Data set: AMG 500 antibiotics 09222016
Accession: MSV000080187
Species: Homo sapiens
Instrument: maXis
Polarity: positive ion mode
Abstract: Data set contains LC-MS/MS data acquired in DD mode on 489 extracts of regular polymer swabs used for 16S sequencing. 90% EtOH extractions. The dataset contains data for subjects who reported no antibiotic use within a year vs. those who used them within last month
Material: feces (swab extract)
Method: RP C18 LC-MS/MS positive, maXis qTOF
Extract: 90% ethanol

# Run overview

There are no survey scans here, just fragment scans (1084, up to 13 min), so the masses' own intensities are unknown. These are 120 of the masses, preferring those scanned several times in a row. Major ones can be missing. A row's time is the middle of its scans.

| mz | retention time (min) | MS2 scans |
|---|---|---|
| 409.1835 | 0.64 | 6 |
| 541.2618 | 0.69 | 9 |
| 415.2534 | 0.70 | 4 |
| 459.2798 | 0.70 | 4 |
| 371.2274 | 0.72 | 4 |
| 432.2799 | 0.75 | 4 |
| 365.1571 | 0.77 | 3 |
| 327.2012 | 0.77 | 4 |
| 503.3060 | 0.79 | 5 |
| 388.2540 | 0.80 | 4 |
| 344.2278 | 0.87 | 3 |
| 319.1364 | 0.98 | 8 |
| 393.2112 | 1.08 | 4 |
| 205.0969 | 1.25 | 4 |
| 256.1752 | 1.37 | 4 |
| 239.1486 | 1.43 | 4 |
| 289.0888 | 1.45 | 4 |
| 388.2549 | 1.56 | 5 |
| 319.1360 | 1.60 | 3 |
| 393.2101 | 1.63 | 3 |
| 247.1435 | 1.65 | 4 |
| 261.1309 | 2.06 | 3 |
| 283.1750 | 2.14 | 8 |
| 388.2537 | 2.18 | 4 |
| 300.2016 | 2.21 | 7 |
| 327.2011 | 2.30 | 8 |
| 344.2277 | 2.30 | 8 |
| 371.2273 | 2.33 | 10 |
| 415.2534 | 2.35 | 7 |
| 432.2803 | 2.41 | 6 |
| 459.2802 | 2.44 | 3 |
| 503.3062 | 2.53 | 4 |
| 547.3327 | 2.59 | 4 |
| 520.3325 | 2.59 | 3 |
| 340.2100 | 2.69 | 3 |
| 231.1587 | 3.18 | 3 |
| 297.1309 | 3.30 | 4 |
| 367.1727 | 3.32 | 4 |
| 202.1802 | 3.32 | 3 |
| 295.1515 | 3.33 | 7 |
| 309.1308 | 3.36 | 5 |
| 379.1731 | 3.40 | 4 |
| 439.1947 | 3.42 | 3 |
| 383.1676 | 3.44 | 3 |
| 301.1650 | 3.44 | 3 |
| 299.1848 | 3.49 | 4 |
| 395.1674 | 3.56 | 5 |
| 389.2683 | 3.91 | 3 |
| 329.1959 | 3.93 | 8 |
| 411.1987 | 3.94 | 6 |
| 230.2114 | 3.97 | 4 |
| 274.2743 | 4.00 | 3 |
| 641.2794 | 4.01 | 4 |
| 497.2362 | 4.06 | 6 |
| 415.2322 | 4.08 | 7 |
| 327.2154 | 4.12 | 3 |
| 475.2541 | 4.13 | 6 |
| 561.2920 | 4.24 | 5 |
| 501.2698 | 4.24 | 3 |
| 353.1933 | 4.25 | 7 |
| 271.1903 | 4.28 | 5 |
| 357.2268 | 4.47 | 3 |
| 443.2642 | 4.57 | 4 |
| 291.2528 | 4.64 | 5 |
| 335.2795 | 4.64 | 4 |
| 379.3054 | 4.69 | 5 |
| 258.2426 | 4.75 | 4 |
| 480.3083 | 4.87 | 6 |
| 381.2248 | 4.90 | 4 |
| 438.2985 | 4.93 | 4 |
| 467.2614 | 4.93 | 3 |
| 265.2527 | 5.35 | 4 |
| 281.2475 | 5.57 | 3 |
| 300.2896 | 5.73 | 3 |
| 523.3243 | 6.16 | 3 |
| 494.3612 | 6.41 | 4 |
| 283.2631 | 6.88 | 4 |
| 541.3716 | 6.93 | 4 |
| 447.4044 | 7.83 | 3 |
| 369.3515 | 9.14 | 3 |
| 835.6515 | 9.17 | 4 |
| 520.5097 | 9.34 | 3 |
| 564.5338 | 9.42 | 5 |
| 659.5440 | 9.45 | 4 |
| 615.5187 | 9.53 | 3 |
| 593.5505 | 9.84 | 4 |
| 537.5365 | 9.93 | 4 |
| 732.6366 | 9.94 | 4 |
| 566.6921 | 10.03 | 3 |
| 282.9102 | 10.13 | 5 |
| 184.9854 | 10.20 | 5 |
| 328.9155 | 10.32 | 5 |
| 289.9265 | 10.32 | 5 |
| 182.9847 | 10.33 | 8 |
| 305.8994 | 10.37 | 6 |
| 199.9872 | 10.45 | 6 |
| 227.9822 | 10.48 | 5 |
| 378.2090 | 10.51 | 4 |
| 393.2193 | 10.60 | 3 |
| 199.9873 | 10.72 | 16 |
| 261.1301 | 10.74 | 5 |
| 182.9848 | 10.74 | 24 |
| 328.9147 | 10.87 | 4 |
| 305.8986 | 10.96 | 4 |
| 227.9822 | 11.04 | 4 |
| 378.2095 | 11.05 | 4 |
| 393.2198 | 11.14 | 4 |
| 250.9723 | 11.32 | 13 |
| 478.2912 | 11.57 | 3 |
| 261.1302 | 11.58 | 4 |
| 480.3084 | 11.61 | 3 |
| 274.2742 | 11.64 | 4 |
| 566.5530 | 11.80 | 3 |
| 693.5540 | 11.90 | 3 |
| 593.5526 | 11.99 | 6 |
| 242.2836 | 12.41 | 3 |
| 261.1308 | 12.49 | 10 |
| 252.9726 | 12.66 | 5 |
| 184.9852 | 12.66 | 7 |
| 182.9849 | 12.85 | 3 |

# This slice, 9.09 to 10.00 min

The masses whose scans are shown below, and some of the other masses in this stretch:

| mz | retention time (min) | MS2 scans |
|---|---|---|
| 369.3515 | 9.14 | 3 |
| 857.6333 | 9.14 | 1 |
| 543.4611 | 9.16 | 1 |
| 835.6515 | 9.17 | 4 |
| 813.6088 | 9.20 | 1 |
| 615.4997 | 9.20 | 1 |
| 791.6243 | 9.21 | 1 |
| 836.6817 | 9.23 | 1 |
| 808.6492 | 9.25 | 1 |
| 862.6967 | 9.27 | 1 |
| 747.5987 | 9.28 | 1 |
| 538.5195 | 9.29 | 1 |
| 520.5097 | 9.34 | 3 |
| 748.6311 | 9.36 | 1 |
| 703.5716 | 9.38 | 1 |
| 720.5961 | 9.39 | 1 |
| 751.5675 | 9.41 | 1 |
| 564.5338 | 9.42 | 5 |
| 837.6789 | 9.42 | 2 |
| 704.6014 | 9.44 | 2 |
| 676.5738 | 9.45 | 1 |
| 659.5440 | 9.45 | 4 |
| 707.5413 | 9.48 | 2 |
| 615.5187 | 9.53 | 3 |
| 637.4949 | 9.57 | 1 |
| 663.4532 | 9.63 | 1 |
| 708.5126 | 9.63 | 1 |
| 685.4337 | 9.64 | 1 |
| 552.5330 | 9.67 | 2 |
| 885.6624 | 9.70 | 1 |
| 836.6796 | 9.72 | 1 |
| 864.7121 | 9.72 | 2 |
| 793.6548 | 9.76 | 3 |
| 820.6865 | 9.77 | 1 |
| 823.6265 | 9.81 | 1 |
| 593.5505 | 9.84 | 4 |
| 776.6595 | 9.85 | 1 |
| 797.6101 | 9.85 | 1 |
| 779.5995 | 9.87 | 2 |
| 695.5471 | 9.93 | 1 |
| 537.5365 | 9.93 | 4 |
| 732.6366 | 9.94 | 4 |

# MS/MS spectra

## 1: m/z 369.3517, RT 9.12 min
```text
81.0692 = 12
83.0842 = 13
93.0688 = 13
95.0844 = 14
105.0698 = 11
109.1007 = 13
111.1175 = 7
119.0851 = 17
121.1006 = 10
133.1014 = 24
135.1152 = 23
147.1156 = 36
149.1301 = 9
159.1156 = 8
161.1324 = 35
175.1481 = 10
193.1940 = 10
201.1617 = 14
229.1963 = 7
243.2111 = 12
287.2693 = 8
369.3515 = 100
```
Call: Ion formula C27H45+; adduct and structure open. Likely class: Steroids and steroid derivatives.
Annotated peaks:
  m/z 81.0692 C6H9+
  m/z 93.0688 C7H9+
  m/z 95.0844 C7H11+
  m/z 105.0698 C8H9+
  m/z 109.1007 C8H13+
  m/z 119.0851 C9H11+
  m/z 121.1006 C9H13+
  m/z 133.1014 C10H13+
  m/z 147.1156 C11H15+
  m/z 159.1156 C12H15+
  m/z 161.1324 C12H17+
  m/z 175.1481 C13H19+
  m/z 193.1940 C14H25+
  m/z 369.3515 precursor

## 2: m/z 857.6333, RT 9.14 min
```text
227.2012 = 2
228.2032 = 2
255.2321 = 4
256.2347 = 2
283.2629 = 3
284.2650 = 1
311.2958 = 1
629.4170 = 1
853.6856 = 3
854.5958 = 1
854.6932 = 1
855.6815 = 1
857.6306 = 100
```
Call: [M+Na]+ of C46H90O12; a weak lead is CCCCCCCCCCCCCCCC(=O)OCCOCCOCCOCCOCCOCCOCCOCCOCCOC(=O)CCCCCCCCCCC or something close to it.

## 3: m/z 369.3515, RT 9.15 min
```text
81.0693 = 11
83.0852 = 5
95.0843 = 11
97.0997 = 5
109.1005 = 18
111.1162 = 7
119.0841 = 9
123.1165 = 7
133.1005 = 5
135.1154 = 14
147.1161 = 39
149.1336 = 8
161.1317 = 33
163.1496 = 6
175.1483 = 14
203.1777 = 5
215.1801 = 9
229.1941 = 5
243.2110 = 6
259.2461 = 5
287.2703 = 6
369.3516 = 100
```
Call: Ion formula C27H45+; adduct and structure open. Likely class: Steroids and steroid derivatives.
Annotated peaks:
  m/z 81.0693 C6H9+
  m/z 83.0852 C6H11+
  m/z 95.0843 C7H11+
  m/z 109.1005 C8H13+
  m/z 111.1162 C8H15+
  m/z 119.0841 C9H11+
  m/z 123.1165 C9H15+
  m/z 133.1005 C10H13+
  m/z 135.1154 C10H15+
  m/z 147.1161 C11H15+
  m/z 161.1317 C12H17+
  m/z 175.1483 C13H19+
  m/z 229.1941 C17H25+
  m/z 243.2110 C18H27+
  m/z 369.3516 precursor

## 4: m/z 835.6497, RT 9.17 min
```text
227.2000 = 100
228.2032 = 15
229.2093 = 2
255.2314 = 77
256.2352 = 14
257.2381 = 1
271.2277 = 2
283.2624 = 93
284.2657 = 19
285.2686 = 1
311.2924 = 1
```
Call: Appears at about the same time as scan 2, and the two masses fit one molecule, C46H90O12, as [M+Na]+ there and [M+H]+ here. [M+H]+ of C46H90O12; a weak lead is CCCCCCCCCCCCCCCC(=O)OCCOCCOCCOCCOCCOCCOCCOCCOCCOC(=O)CCCCCCCCCCC or something close to it. This ion alone may not settle the call.
Annotated peaks:
  m/z 227.2000 C14H27O2+
  m/z 255.2314 C16H31O2+
  m/z 283.2624 C18H35O2+

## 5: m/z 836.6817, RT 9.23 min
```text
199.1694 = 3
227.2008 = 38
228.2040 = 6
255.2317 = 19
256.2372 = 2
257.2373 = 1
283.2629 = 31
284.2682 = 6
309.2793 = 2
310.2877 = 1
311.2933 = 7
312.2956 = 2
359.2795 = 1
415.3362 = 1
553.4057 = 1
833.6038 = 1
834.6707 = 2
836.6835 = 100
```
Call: [M+NH4]+ of C46H90O11; a weak lead is CCCCCCCCCCCCCCCCCC(=O)OCCOCCOCCOCCOCCOCCOCCOCCOC(=O)CCCCCCCCCCC or something close to it.
Annotated peaks:
  m/z 199.1694 C12H23O2+
  m/z 227.2008 C14H27O2+
  m/z 255.2317 C16H31O2+
  m/z 283.2629 C18H35O2+
  m/z 311.2933 C20H39O2+
  m/z 836.6835 precursor

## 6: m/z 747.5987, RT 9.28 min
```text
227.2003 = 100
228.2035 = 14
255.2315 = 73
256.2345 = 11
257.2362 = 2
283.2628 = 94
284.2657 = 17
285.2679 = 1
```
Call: Likely CCCCCCCCCCCCCCCC(=O)OCCOCCOCCOCCOCCOCCOCCOC(=O)CCCCCCCCCCC or a close isomer (C42H82O10, [M+H]+).
Annotated peaks:
  m/z 227.2003 C14H27O2+
  m/z 255.2315 C16H31O2+
  m/z 283.2628 C18H35O2+

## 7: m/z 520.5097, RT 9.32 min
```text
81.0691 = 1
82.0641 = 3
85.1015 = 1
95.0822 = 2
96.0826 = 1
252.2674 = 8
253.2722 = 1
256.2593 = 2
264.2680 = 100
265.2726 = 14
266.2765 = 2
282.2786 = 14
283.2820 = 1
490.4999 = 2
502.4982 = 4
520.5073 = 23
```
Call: Ion formula C34H66NO2+; adduct and structure open. Likely class: Sphingolipids.
Annotated peaks:
  m/z 252.2674 C17H34N+
  m/z 264.2680 C18H34N+
  m/z 282.2786 C18H36NO+
  m/z 502.4982 C34H64NO+ (loss of H2O)
  m/z 520.5073 precursor

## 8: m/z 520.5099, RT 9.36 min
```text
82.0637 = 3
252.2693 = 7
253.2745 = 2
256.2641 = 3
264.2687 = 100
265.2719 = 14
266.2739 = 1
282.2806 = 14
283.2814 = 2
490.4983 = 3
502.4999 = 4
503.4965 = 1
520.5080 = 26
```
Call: Level 3: Cer 18:1;O2/16:0 | C34H67NO3 | [M+H-H2O]+.
Annotated peaks:
  m/z 264.2687 C18H34N+
  m/z 520.5080 precursor

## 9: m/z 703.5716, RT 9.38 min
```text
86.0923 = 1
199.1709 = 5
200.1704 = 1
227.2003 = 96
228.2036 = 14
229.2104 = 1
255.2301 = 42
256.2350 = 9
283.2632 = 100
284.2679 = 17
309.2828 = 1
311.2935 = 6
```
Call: Likely CCCCCCCCCCCCCCCC(=O)OCCOCCOCCOCCOCCOCCOC(=O)CCCCCCCCCCC or a close isomer (C40H78O9, [M+H]+).
Annotated peaks:
  m/z 227.2003 C14H27O2+
  m/z 255.2301 C16H31O2+
  m/z 283.2632 C18H35O2+
  m/z 311.2935 C20H39O2+

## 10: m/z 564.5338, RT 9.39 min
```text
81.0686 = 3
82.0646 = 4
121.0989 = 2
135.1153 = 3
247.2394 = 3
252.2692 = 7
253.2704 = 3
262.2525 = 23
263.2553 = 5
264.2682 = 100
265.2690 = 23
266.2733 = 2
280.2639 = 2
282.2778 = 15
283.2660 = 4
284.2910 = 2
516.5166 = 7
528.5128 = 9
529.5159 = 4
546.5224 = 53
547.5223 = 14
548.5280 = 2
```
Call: Lipid: Cer 18:1;O2/18:1 (C36H69NO3, [M+H]+). Double-bond positions are not determined.
Annotated peaks:
  m/z 262.2525 C18H32N+
  m/z 264.2682 C18H34N+
  m/z 282.2778 C18H36NO+
  m/z 528.5128 C36H66NO+ (loss of 2 H2O)
  m/z 546.5224 C36H68NO2+ (loss of H2O)

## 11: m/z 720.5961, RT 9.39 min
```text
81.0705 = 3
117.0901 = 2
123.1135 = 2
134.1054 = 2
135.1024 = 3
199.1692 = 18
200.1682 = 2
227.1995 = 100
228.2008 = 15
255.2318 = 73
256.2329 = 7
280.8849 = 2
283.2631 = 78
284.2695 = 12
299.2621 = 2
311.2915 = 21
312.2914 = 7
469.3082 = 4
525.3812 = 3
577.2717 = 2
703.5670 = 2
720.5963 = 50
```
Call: Elutes with scan 9, and together they fit one molecule, C40H78O9, as [M+H]+ there and [M+NH4]+ here. Likely CCCCCCCCCCCCCCCC(=O)OCCOCCOCCOCCOCCOCCOC(=O)CCCCCCCCCCC or a close isomer (C40H78O9, [M+NH4]+).
Annotated peaks:
  m/z 199.1692 C12H23O2+
  m/z 227.1995 C14H27O2+
  m/z 255.2318 C16H31O2+
  m/z 283.2631 C18H35O2+
  m/z 720.5963 precursor

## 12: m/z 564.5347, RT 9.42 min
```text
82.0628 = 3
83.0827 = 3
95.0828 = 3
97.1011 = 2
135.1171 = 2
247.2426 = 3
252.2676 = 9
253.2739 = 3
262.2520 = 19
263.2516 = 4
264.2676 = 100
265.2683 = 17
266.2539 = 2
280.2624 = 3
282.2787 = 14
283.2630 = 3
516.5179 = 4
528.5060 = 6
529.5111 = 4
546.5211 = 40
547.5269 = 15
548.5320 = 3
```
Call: Fragments are those of a ceramide. Mass fits Cer 18:1;O2/18:1, C36H69NO3, as [M+H]+.
Annotated peaks:
  m/z 252.2676 C17H34N+
  m/z 262.2520 C18H32N+
  m/z 264.2676 C18H34N+
  m/z 282.2787 C18H36NO+
  m/z 546.5211 C36H68NO2+ (loss of H2O)

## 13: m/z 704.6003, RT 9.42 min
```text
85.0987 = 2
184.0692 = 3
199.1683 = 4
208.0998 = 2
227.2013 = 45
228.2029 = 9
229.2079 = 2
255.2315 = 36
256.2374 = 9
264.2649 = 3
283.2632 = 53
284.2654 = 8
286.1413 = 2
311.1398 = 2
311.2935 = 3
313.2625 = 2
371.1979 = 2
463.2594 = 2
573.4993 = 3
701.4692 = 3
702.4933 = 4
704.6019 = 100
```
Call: Tentative composition C40H82NO8+. A better scan would help confirm this.
Annotated peaks:
  m/z 199.1683 C12H23O2+
  m/z 255.2315 C16H31O2+
  m/z 283.2632 C18H35O2+
  m/z 311.2935 C20H39O2+
  m/z 704.6019 precursor

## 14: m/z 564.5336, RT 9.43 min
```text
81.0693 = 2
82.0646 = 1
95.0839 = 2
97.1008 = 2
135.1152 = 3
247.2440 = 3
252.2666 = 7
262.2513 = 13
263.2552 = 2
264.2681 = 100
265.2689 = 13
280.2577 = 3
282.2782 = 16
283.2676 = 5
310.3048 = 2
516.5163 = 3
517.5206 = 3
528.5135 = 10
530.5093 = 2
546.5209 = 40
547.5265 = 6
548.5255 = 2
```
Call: The fragments point to ceramide: Cer 18:1;O2/18:1, C36H69NO3, [M+H]+. Double-bond positions are not determined.
Annotated peaks:
  m/z 262.2513 C18H32N+
  m/z 264.2681 C18H34N+
  m/z 282.2782 C18H36NO+
  m/z 528.5135 C36H66NO+ (loss of 2 H2O)
  m/z 546.5209 C36H68NO2+ (loss of H2O)

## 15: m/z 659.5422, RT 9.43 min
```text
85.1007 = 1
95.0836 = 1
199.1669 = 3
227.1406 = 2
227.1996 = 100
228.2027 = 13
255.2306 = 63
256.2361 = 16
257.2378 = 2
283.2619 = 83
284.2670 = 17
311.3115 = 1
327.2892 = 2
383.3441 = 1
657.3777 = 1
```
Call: Likely CCCCCCCCCCCCCCCC(=O)OCCOCCOCCOCCOCCOC(=O)CCCCCCCCCCC or a close isomer (C38H74O8, [M+H]+).
Annotated peaks:
  m/z 227.1996 C14H27O2+
  m/z 255.2306 C16H31O2+
  m/z 283.2619 C18H35O2+

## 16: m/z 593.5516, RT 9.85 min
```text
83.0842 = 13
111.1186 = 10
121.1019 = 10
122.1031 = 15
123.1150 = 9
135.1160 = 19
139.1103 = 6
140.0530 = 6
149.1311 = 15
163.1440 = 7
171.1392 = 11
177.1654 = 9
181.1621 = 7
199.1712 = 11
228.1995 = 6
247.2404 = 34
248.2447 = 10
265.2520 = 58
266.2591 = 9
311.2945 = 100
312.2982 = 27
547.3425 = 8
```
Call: Candidate ion formulas, none certain: C38H73O4+ 0.36. By mass alone: 163.1440 C7H19N2O2+, 135.1160 C10H15+.

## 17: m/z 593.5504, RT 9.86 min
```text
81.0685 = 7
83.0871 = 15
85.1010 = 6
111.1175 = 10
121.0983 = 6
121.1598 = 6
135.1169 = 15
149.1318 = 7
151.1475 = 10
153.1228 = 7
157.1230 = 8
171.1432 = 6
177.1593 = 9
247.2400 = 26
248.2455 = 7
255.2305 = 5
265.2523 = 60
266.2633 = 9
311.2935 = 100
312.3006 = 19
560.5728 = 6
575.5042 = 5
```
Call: Tentative composition C38H73O4+. The call may need more than this one scan.
Annotated peaks:
  m/z 85.1010 C6H13+
  m/z 135.1169 C10H15+
  m/z 149.1318 C11H17+
  m/z 151.1475 C11H19+
  m/z 255.2305 C16H31O2+
  m/z 265.2523 C18H33O+
  m/z 311.2935 C20H39O2+

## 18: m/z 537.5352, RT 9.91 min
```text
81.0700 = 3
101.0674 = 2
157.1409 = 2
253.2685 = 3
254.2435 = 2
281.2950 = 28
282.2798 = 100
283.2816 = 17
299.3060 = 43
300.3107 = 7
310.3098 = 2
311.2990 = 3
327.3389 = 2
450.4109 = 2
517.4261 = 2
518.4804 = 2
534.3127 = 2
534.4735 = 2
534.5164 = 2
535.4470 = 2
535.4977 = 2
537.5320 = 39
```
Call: Tentative composition C34H69N2O2+. A better scan would help confirm this.

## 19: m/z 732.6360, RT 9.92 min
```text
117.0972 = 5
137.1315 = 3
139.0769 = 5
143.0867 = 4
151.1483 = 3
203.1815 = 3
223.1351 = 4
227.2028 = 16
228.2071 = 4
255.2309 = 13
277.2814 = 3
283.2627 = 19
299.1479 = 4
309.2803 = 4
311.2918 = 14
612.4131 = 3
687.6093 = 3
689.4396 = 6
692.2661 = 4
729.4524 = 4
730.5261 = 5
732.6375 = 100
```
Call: By mass alone: 151.1483 C11H19+, 137.1315 C10H17+.

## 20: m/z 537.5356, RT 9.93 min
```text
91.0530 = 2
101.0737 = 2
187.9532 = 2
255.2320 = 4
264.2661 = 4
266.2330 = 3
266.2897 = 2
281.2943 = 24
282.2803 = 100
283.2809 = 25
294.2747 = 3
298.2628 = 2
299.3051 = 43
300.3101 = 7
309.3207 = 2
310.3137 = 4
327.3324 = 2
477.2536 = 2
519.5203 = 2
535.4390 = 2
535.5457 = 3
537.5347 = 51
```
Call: Tentative composition C34H69N2O2+. A better scan would help confirm this.

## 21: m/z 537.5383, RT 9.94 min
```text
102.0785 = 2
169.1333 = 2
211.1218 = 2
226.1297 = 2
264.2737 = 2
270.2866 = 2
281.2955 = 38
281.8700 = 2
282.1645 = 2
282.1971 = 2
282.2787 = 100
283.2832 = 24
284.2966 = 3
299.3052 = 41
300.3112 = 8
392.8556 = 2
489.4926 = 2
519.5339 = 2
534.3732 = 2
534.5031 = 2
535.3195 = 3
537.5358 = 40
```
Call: [M+H]+ of C34H68N2O2; a weak lead is N-[2-(hexadecanoylamino)ethyl]hexadecanamide, CCCCCCCCCCCCCCCC(=O)NCCNC(=O)CCCCCCCCCCCCCCC or something close to it. Likely class: Fatty Acyls.
Annotated peaks:
  m/z 282.2787 C18H36NO+
  m/z 299.3052 C18H39N2O+
  m/z 537.5358 precursor

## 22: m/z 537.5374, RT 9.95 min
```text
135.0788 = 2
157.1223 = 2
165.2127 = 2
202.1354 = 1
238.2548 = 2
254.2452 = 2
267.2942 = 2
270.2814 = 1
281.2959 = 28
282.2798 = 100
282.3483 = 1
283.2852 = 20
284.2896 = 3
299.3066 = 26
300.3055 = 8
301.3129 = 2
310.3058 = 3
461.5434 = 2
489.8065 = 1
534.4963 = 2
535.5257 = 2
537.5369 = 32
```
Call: Tentative composition C34H69N2O2+. A better scan would help confirm this.

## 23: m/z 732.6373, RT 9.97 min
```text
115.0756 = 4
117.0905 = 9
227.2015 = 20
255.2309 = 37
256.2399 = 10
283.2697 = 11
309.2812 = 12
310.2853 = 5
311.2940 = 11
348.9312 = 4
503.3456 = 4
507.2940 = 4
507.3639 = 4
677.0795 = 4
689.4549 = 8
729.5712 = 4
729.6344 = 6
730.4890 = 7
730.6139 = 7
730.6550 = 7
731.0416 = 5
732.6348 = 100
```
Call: By mass alone: 117.0905 C6H13O2+, 115.0756 C6H11O2+.

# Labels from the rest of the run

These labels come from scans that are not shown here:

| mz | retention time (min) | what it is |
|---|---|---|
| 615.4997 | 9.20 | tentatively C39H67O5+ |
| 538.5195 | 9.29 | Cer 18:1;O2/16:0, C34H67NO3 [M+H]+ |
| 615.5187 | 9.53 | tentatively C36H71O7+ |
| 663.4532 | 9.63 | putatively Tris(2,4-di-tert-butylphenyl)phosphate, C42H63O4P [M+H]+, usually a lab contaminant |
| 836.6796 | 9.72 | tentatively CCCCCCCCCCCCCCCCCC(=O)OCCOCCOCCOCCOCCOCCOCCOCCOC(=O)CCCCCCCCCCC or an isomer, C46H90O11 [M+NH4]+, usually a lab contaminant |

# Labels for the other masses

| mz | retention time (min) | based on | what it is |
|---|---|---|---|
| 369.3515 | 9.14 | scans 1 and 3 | C27H45+ |
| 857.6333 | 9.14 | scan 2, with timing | probably [M+Na]+ of the molecule that gives 835.6515 (C46H90O12), usually a lab contaminant |
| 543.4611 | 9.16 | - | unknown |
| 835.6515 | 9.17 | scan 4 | tentatively CCCCCCCCCCCCCCCC(=O)OCCOCCOCCOCCOCCOCCOCCOCCOCCOC(=O)CCCCCCCCCCC or an isomer, C46H90O12 [M+H]+, usually a lab contaminant |
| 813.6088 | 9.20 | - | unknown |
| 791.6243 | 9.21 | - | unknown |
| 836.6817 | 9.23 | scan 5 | tentatively CCCCCCCCCCCCCCCCCC(=O)OCCOCCOCCOCCOCCOCCOCCOCCOC(=O)CCCCCCCCCCC or an isomer, C46H90O11 [M+NH4]+, usually a lab contaminant |
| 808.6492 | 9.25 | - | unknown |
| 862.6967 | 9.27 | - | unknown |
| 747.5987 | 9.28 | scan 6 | likely CCCCCCCCCCCCCCCC(=O)OCCOCCOCCOCCOCCOCCOCCOC(=O)CCCCCCCCCCC or an isomer, C42H82O10 [M+H]+, usually a lab contaminant |
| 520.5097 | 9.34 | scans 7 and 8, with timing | probably [M+H-H2O]+ of the molecule that gives 538.5195 (Cer 18:1;O2/16:0) |
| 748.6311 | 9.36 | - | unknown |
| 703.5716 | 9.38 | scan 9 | likely CCCCCCCCCCCCCCCC(=O)OCCOCCOCCOCCOCCOCCOC(=O)CCCCCCCCCCC or an isomer, C40H78O9 [M+H]+, usually a lab contaminant |
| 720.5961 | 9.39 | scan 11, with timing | probably [M+NH4]+ of the molecule that gives 703.5716 (C40H78O9), usually a lab contaminant |
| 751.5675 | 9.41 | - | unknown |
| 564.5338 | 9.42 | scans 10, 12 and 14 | Cer 18:1;O2/18:1, C36H69NO3 [M+H]+ |
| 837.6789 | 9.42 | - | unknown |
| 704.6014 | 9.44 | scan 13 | tentatively C40H82NO8+ |
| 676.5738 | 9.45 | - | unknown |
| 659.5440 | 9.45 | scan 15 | likely CCCCCCCCCCCCCCCC(=O)OCCOCCOCCOCCOCCOC(=O)CCCCCCCCCCC or an isomer, C38H74O8 [M+H]+, usually a lab contaminant |
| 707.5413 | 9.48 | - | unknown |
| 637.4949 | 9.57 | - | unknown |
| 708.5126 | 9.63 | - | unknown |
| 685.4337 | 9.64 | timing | probably [M+Na]+ of the molecule that gives 663.4532 (putatively Tris(2,4-di-tert-butylphenyl)phosphate), usually a lab contaminant |
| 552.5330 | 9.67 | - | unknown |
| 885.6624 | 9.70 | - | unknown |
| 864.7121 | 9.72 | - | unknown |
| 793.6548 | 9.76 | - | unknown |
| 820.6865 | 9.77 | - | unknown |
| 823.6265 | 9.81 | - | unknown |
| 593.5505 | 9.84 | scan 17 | tentatively C38H73O4+ |
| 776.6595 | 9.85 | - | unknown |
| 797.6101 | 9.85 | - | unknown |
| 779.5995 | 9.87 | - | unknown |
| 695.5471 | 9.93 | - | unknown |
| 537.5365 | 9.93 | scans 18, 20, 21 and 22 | tentatively N-[2-(hexadecanoylamino)ethyl]hexadecanamide or an isomer, C34H68N2O2 [M+H]+, usually a lab contaminant |
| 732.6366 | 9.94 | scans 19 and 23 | unknown |

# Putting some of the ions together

- At 9.17 min, 2 masses probably come from one molecule, tentatively CCCCCCCCCCCCCCCC(=O)OCCOCCOCCOCCOCCOCCOCCOCCOCCOC(=O)CCCCCCCCCCC or an isomer (C46H90O12), usually a lab contaminant: 835.6515 [M+H]+ and 857.6333 [M+Na]+.
- At 9.29 min, 2 masses probably come from one molecule, Cer 18:1;O2/16:0 (C34H67NO3): 538.5195 [M+H]+ and 520.5097 [M+H-H2O]+.
- At 9.38 min, 2 masses probably come from one molecule, likely CCCCCCCCCCCCCCCC(=O)OCCOCCOCCOCCOCCOCCOC(=O)CCCCCCCCCCC or an isomer (C40H78O9), usually a lab contaminant: 703.5716 [M+H]+ and 720.5961 [M+NH4]+.
- At 9.63 min, 2 masses probably come from one molecule, putatively Tris(2,4-di-tert-butylphenyl)phosphate (C42H63O4P), usually a lab contaminant: 663.4532 [M+H]+ and 685.4337 [M+Na]+.